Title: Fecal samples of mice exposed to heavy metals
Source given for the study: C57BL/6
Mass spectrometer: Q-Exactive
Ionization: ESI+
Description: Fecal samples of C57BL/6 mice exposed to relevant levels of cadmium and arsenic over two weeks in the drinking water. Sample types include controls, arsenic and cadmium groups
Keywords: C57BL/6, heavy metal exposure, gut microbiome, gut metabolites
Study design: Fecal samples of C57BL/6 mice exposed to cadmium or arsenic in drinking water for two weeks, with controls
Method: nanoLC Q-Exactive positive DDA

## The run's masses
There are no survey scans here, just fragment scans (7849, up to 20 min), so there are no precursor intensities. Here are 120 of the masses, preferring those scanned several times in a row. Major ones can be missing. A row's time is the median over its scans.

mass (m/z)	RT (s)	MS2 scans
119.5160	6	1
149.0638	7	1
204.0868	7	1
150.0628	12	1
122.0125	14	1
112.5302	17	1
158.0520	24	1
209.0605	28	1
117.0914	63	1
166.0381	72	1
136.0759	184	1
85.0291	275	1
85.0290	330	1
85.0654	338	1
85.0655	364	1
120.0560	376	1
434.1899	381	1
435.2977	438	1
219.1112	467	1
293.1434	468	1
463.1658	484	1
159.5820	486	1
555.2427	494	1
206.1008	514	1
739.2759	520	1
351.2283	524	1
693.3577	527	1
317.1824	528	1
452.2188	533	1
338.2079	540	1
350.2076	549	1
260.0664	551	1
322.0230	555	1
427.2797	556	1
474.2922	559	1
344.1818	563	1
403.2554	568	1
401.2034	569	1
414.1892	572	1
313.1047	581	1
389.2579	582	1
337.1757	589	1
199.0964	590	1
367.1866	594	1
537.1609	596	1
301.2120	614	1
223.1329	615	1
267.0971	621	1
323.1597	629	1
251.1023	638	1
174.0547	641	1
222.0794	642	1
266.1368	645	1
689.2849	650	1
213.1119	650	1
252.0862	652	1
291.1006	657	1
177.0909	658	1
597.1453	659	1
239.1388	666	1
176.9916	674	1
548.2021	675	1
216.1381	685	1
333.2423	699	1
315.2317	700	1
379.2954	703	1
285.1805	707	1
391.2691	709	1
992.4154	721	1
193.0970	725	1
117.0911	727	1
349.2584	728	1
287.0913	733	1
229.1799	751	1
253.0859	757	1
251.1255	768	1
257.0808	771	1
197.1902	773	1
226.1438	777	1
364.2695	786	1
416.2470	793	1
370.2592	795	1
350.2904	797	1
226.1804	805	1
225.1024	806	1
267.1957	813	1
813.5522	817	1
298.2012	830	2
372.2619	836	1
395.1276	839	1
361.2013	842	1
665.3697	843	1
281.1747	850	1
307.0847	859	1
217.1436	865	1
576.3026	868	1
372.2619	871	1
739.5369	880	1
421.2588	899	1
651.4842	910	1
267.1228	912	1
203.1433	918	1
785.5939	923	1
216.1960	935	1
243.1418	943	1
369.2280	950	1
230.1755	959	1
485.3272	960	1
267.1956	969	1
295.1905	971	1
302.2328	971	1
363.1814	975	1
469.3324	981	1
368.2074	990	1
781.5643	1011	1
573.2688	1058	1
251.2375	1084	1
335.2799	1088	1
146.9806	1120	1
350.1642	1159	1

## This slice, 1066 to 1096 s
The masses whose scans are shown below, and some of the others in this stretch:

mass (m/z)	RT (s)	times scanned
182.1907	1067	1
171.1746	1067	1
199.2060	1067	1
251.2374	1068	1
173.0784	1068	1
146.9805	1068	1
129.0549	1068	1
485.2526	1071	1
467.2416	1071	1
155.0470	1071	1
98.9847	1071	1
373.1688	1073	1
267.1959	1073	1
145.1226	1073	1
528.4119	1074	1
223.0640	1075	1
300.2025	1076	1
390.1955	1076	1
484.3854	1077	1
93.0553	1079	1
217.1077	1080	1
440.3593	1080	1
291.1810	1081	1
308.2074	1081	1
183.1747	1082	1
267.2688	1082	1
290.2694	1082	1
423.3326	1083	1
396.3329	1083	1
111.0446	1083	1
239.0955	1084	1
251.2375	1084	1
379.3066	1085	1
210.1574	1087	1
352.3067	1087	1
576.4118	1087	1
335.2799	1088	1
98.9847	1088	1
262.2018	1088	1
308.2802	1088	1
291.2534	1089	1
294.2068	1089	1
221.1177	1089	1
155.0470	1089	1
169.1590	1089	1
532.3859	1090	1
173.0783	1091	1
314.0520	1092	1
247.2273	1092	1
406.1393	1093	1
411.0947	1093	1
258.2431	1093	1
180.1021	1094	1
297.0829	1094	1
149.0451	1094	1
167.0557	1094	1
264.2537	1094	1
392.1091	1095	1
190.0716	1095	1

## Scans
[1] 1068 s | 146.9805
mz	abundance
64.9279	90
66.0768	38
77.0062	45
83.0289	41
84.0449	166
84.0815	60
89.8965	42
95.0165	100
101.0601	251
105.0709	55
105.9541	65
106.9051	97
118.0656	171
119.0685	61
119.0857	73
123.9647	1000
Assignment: Reads as inorganic or metal-containing ion.

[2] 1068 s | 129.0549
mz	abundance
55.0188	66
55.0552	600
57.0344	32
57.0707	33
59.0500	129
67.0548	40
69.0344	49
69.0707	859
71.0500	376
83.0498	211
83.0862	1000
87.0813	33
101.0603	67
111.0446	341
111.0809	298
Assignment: Likely formula C6H8O3 ([M+H]+, ion C6H9O3+).
Fragment ions:
  55.0188 C3H3O+
  55.0552 C4H7+
  59.0500 C3H7O+
  67.0548 C5H7+
  69.0344 C4H5O+
  71.0500 C4H7O+
  83.0498 C5H7O+
  101.0603 C5H9O2+
  111.0446 C6H7O2+

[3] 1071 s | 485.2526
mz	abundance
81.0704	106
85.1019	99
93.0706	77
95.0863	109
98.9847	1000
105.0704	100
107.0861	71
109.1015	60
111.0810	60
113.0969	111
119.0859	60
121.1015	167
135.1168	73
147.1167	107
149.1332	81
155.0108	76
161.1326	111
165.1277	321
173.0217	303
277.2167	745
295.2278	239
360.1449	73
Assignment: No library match. Candidate ion formulas, none certain: C21H42O10P+ 0.20. Low-mass fragments fit 161.1326 C12H17+, 149.1332 C11H17+, 147.1167 C11H15+, 135.1168 C10H15+, 121.1015 C9H13+, 119.0859 C9H11+, 113.0969 C7H13O+, 111.0810 C7H11O+, 109.1015 C8H13+, 107.0861 C8H11+, 105.0704 C8H9+, 95.0863 C7H11+, 93.0706 C7H9+, 85.1019 C6H13+, 81.0704 C6H9+.

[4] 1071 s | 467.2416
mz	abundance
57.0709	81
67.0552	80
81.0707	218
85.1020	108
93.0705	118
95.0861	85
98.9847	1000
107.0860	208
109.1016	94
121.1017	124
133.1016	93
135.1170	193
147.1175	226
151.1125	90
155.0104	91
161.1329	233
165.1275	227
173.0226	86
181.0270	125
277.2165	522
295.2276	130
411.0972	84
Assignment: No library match. Candidate ion formulas, none certain: C21H40O9P+ 0.75. If right, neutral C21H39O9P, [M+H]+. Assuming C21H40O9P+: assigned ions: 295.2276 C18H31O3+, 277.2165 C18H29O2+, 181.0270 C5H10O5P+, 173.0226 C3H10O6P+, 165.1275 C11H17O+, 161.1329 C12H17+, 155.0104 C3H8O5P+, 151.1125 C10H15O+, 147.1175 C11H15+, 135.1170 C10H15+, 133.1016 C10H13+, 121.1017 C9H13+, 109.1016 C8H13+, 107.0860 C8H11+, 98.9847 H4O4P+, 95.0861 C7H11+, 93.0705 C7H9+, 85.1020 C6H13+, 81.0707 C6H9+, 67.0552 C5H7+, 57.0709 C4H9+.

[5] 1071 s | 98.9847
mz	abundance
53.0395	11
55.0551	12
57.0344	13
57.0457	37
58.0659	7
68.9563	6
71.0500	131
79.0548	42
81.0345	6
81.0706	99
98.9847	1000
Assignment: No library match. No confident formula.

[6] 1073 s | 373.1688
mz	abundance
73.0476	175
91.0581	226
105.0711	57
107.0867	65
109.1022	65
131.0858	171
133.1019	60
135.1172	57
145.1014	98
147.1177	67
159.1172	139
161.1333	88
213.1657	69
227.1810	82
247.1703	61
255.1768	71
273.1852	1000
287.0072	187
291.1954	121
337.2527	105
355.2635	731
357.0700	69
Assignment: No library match. No confident formula. Low-mass fragments fit 161.1333 C12H17+, 159.1172 C12H15+, 147.1177 C11H15+, 145.1014 C11H13+, 135.1172 C10H15+, 133.1019 C10H13+, 131.0858 C10H11+, 109.1022 C8H13+, 107.0867 C8H11+, 105.0711 C8H9+.

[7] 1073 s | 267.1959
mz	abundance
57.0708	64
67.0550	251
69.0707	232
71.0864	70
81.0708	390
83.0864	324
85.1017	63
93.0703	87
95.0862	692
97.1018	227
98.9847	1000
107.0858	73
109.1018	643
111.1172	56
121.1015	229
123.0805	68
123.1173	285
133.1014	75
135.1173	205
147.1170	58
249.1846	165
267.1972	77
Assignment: Ion formula C16H27O3+; adduct and structure open.
Fragment ions:
  57.0708 C4H9+
  67.0550 C5H7+
  69.0707 C5H9+
  71.0864 C5H11+
  81.0708 C6H9+
  83.0864 C6H11+
  85.1017 C6H13+
  93.0703 C7H9+
  95.0862 C7H11+
  97.1018 C7H13+
  107.0858 C8H11+
  109.1018 C8H13+
  111.1172 C8H15+
  121.1015 C9H13+
  123.0805 C8H11O+
  123.1173 C9H15+
  133.1014 C10H13+
  135.1173 C10H15+
  147.1170 C11H15+
  249.1846 C16H25O2+
  267.1972 C16H27O3+ (precursor)

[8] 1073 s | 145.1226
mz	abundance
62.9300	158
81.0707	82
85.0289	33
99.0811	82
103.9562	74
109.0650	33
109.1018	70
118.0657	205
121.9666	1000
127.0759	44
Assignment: Likely formula C8H16O2 ([M+H]+, ion C8H17O2+). Much of the strong signal is not assigned to this ion.

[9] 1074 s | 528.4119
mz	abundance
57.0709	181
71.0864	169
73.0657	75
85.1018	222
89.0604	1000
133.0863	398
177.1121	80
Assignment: Likely CCCCCCCCCCOCCOCCOCCOCCOCCOCCOCCOCCO or a close isomer (C26H54O9, [M+NH4]+). Likely class: Organooxygen compounds.
Fragment ions:
  57.0709 C4H9+
  71.0864 C5H11+
  73.0657 C4H9O+
  85.1018 C6H13+
  89.0604 C4H9O2+
  133.0863 C6H13O3+
  177.1121 C8H17O4+

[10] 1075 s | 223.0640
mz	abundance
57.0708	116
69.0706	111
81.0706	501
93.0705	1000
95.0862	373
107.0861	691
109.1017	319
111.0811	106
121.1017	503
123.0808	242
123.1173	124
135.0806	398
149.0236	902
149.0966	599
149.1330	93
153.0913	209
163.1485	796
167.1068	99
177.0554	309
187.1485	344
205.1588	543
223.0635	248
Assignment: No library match. No confident formula. Low-mass fragments fit 111.0811 C7H11O+, 107.0861 C8H11+, 95.0862 C7H11+, 93.0705 C7H9+, 81.0706 C6H9+, 69.0706 C5H9+, 57.0708 C4H9+.

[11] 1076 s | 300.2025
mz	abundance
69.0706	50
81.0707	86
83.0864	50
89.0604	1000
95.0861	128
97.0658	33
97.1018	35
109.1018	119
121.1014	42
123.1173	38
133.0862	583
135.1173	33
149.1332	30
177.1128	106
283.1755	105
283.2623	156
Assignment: [M+NH4]+ of C12H26O7, probably Hexaethylene glycol, OCCOCCOCCOCCOCCOCCO. Likely class: Organooxygen compounds.
Fragment ions:
  69.0706 C5H9+
  81.0707 C6H9+
  83.0864 C6H11+
  89.0604 C4H9O2+ (*CCOCCO)
  95.0861 C7H11+
  109.1018 C8H13+
  121.1014 C9H13+
  133.0862 C6H13O3+ (*CCOCCOCCO)
  283.1755 C12H27O7+
Ranked candidates for C12H26O7 [M+NH4]+:
  Hexaethylene glycol, OCCOCCOCCOCCOCCOCCO 90%
  something else 10%

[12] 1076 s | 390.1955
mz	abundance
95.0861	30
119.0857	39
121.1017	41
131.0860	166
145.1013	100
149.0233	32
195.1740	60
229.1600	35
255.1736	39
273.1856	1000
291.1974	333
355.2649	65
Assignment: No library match. No confident formula. Low-mass fragments fit 145.1013 C11H13+, 131.0860 C10H11+.

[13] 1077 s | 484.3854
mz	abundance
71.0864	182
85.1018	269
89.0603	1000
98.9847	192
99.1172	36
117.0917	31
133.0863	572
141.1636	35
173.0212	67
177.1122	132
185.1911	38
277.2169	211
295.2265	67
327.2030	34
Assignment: [M+NH4]+ of C24H50O8; a weak lead is CCCCCCCCCCOCCOCCOCCOCCOCCOCCOCCO or something close to it. Likely class: Organooxygen compounds.
Fragment ions:
  71.0864 C5H11+
  85.1018 C6H13+
  89.0603 C4H9O2+
  133.0863 C6H13O3+
  177.1122 C8H17O4+

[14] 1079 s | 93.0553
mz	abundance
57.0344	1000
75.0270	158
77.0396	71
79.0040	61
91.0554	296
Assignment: Tentative composition C3H9O3+.
Fragment ions:
  57.0344 C3H5O+
Ranked candidates for C3H8O3 [M+H]+:
  Glycerol, OCC(O)CO 42%
  propane-1,1,2-triol, CC(O)C(O)O 10%
  something else 48%

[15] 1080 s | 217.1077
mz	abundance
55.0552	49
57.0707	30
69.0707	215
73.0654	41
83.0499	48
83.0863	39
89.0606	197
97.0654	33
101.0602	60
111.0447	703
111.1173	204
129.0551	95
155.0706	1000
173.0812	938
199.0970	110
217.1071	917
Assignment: Tentatively Lactone G (AA-DEG), O=C1CCCCC(=O)OCCOCCO1 (C10H16O5, [M+H]+).
Fragment ions:
  55.0552 C4H7+
  69.0707 C5H9+
  73.0654 C4H9O+
  83.0499 C5H7O+
  89.0606 C4H9O2+
  101.0602 C5H9O2+
  111.0447 C6H7O2+
  111.1173 C8H15+
  129.0551 C6H9O3+
  155.0706 C8H11O3+
  173.0812 C8H13O4+
  199.0970 C10H15O4+
  217.1071 C10H17O5+ (precursor)
Ranked candidates:
  Lactone G (AA-DEG), O=C1CCCCC(=O)OCCOCCO1 as [M+H]+ 66%
  bis(2-hydroxyethyl) hexanedioate, O=C(CCCCC(=O)OCCO)OCCO as [M+H-H2O]+ 7%
  6-[2-(2-hydroxyethoxy)ethoxy]-6-oxohexanoic acid, O=C(O)CCCCC(=O)OCCOCCO as [M+H-H2O]+ 6%
  something else 21%

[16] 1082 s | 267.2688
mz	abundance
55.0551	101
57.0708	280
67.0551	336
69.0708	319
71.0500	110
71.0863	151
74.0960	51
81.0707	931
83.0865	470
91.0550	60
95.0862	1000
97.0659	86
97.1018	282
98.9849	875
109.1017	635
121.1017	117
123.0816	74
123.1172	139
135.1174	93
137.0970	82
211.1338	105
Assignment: A weak lead: FOH 18:2, C18H34O, [M+H]+.
Fragment ions:
  55.0551 C4H7+
  57.0708 C4H9+
  67.0551 C5H7+
  69.0708 C5H9+
  71.0500 C4H7O+
  71.0863 C5H11+
  81.0707 C6H9+
  83.0865 C6H11+
  95.0862 C7H11+
  97.0659 C6H9O+
  97.1018 C7H13+
  109.1017 C8H13+
  121.1017 C9H13+
  123.1172 C9H15+
  135.1174 C10H15+

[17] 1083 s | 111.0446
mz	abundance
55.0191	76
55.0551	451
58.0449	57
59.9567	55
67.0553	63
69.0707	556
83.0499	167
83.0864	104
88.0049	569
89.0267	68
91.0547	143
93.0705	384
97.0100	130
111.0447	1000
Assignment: Likely formula C6H6O2 ([M+H]+, ion C6H7O2+).

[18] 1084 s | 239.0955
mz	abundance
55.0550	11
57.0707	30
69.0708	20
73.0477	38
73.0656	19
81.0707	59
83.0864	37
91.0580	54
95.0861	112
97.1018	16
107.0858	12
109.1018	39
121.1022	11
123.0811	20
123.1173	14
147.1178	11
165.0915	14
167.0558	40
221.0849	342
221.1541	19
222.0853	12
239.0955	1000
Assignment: Reads as magnesium adduct ion (MgC11H19O2S+).

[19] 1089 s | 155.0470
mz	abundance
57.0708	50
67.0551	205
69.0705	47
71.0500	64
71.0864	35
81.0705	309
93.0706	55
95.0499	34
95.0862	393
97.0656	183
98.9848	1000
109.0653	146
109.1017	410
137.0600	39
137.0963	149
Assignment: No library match. No confident formula. Precursor loses C4H8 to 98.9848. Low-mass fragments fit 71.0500 C4H7O+, 67.0551 C5H7+.

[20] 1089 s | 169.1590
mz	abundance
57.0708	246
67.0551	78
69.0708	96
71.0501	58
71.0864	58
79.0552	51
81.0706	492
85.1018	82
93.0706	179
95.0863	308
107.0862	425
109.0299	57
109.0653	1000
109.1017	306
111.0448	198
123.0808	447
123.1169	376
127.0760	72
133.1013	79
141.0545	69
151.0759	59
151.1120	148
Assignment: Likely formula C11H20O ([M+H]+, ion C11H21O+).
Fragment ions:
  57.0708 C4H9+
  67.0551 C5H7+
  69.0708 C5H9+
  71.0501 C4H7O+
  71.0864 C5H11+
  79.0552 C6H7+
  81.0706 C6H9+
  85.1018 C6H13+
  95.0863 C7H11+
  107.0862 C8H11+
  109.1017 C8H13+
  123.1169 C9H15+

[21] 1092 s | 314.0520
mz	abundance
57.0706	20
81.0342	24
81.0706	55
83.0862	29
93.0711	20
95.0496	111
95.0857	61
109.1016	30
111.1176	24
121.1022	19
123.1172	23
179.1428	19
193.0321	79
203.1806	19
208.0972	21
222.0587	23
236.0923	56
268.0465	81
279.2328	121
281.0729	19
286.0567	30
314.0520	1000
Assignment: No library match. No confident formula. Precursor loses CH2O2 to 268.0465. Low-mass fragments fit 111.1176 C8H15+, 109.1016 C8H13+, 95.0857 C7H11+, 95.0496 C6H7O+, 93.0711 C7H9+, 83.0862 C6H11+, 81.0706 C6H9+, 81.0342 C5H5O+, 57.0706 C4H9+.

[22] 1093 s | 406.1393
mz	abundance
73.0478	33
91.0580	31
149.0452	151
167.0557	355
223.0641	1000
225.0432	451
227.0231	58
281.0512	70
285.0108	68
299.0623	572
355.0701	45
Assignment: Reads as siloxane background ion.

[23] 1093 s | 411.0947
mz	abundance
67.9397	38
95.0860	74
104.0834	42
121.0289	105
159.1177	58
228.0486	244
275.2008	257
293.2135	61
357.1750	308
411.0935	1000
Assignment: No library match. No confident formula. Low-mass fragments fit 159.1177 C12H15+, 95.0860 C7H11+.

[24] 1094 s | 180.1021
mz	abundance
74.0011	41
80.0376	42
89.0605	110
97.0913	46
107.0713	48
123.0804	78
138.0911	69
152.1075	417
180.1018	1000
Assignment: Tentatively fusaric acid, CCCCc1ccc(C(=O)O)nc1 (C10H13NO2, [M+H]+).
Fragment ions:
  123.0804 C8H11O+
  138.0911 C8H12NO+
  152.1075 C9H14NO+
  180.1018 C10H14NO2+ (precursor)
Ranked candidates for C10H13NO2 [M+H]+:
  fusaric acid, CCCCc1ccc(C(=O)O)nc1 66%
  5,6-bis(ethenyl)-2,2-dimethyl-4H-1,4-oxazin-3-one, C=CC1=C(C=C)OC(C)(C)C(=O)N1 4%
  something else 30%

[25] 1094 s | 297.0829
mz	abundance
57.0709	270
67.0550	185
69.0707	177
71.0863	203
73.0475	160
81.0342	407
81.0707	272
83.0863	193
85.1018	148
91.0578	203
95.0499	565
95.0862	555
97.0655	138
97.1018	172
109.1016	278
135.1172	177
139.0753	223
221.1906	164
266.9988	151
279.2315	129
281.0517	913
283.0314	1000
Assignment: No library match. No confident formula. Low-mass fragments fit 97.0655 C6H9O+, 95.0862 C7H11+, 95.0499 C6H7O+, 85.1018 C6H13+, 83.0863 C6H11+, 81.0707 C6H9+, 81.0342 C5H5O+, 71.0863 C5H11+, 69.0707 C5H9+, 67.0550 C5H7+, 57.0709 C4H9+.

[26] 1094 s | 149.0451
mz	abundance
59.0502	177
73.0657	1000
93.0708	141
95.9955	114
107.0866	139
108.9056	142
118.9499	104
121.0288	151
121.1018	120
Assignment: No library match. Candidate ion formulas, none certain: C5H9O5+ 0.37. Low-mass fragments fit 73.0657 C4H9O+, 59.0502 C3H7O+.

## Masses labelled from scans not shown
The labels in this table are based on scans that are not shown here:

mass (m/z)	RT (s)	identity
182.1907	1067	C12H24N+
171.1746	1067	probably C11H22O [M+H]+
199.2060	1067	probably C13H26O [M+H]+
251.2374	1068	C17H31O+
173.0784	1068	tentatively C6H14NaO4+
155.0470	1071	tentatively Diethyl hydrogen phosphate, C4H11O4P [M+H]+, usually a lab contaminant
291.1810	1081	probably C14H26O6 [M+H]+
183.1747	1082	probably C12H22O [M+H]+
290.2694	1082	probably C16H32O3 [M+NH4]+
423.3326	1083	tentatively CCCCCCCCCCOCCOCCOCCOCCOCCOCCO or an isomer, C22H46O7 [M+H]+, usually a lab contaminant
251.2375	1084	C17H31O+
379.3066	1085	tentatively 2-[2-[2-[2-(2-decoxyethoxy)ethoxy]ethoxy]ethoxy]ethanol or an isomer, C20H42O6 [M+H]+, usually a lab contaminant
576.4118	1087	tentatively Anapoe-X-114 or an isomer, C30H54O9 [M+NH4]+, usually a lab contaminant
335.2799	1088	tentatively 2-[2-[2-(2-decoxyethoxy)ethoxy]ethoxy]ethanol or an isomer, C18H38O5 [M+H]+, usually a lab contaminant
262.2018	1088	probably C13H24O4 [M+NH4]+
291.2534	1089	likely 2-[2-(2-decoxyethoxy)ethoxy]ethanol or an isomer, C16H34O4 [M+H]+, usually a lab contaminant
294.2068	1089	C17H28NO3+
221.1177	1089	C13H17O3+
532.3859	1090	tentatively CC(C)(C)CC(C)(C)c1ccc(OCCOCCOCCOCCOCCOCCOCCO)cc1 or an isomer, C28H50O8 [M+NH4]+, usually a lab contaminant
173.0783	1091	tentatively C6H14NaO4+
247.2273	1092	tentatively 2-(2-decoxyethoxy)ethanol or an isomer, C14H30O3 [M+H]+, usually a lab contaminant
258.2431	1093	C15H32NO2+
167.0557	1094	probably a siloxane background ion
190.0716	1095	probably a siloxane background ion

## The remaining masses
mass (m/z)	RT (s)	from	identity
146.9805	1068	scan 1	probably an inorganic or metal-containing ion
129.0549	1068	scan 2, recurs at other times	probably C6H8O3 [M+H]+ (perhaps background, or a peak's tail)
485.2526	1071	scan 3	unlabelled
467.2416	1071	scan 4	unlabelled
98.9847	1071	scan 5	unlabelled
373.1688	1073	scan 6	unlabelled
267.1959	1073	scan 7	C16H27O3+
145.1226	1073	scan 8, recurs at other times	probably C8H16O2 [M+H]+ (the spectrum may be mixed) (perhaps background, or a peak's tail)
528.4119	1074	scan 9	likely CCCCCCCCCCOCCOCCOCCOCCOCCOCCOCCOCCO or an isomer, C26H54O9 [M+NH4]+, usually a lab contaminant
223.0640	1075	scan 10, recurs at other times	unlabelled (perhaps background, or a peak's tail)
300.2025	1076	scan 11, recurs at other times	likely Hexaethylene glycol, C12H26O7 [M+NH4]+, usually a lab contaminant (perhaps background, or a peak's tail)
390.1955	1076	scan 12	unlabelled
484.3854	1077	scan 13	tentatively CCCCCCCCCCOCCOCCOCCOCCOCCOCCOCCO or an isomer, C24H50O8 [M+NH4]+, usually a lab contaminant
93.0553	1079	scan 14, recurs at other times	tentatively C3H9O3+ (perhaps background, or a peak's tail)
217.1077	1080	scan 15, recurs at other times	tentatively Lactone G (AA-DEG), C10H16O5 [M+H]+, usually a lab contaminant (perhaps background, or a peak's tail)
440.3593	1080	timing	probably [M+NH4]+ of the molecule that gives 423.3326 (tentatively CCCCCCCCCCOCCOCCOCCOCCOCCOCCO or an isomer), usually a lab contaminant
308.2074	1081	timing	probably [M+NH4]+ of the molecule that gives 291.1810 (C14H26O6)
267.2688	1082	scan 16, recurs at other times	tentatively FOH 18:2, C18H34O [M+H]+ (perhaps background, or a peak's tail)
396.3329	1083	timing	probably [M+NH4]+ of the molecule that gives 379.3066 (C20H42O6), usually a lab contaminant
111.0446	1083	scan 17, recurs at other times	probably C6H6O2 [M+H]+ (perhaps background, or a peak's tail)
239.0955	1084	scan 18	probably a magnesium adduct ion
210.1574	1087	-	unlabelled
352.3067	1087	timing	probably [M+NH4]+ of the molecule that gives 335.2799 (C18H38O5), usually a lab contaminant
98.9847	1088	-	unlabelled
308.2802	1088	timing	probably [M+NH4]+ of the molecule that gives 291.2534 (likely 2-[2-(2-decoxyethoxy)ethoxy]ethanol or an isomer), usually a lab contaminant
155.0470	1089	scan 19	unlabelled
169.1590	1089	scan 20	probably C11H20O [M+H]+
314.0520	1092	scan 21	unlabelled
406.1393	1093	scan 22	probably a siloxane background ion
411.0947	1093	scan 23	unlabelled
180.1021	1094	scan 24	tentatively fusaric acid, C10H13NO2 [M+H]+
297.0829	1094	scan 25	unlabelled
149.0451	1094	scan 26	unlabelled
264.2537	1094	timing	probably [M+NH4]+ of the molecule that gives 247.2273 (tentatively 2-(2-decoxyethoxy)ethanol or an isomer), usually a lab contaminant
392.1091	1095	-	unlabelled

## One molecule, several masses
- At 1081 s, 2 masses probably come from one molecule, C14H26O6: 291.1810 [M+H]+ and 308.2074 [M+NH4]+.
- At 1083 s, 2 masses probably come from one molecule, tentatively CCCCCCCCCCOCCOCCOCCOCCOCCOCCO or an isomer (C22H46O7), usually a lab contaminant: 423.3326 [M+H]+ and 440.3593 [M+NH4]+.
- At 1085 s, 2 masses probably come from one molecule, tentatively 2-[2-[2-[2-(2-decoxyethoxy)ethoxy]ethoxy]ethoxy]ethanol or an isomer (C20H42O6), usually a lab contaminant: 379.3066 [M+H]+ and 396.3329 [M+NH4]+.
- At 1088 s, 2 masses probably come from one molecule, tentatively 2-[2-[2-(2-decoxyethoxy)ethoxy]ethoxy]ethanol or an isomer (C18H38O5), usually a lab contaminant: 335.2799 [M+H]+ and 352.3067 [M+NH4]+.
- At 1089 s, 2 masses probably come from one molecule, likely 2-[2-(2-decoxyethoxy)ethoxy]ethanol or an isomer (C16H34O4), usually a lab contaminant: 291.2534 [M+H]+ and 308.2802 [M+NH4]+.
- At 1092 s, 2 masses probably come from one molecule, tentatively 2-(2-decoxyethoxy)ethanol or an isomer (C14H30O3), usually a lab contaminant: 247.2273 [M+H]+ and 264.2537 [M+NH4]+.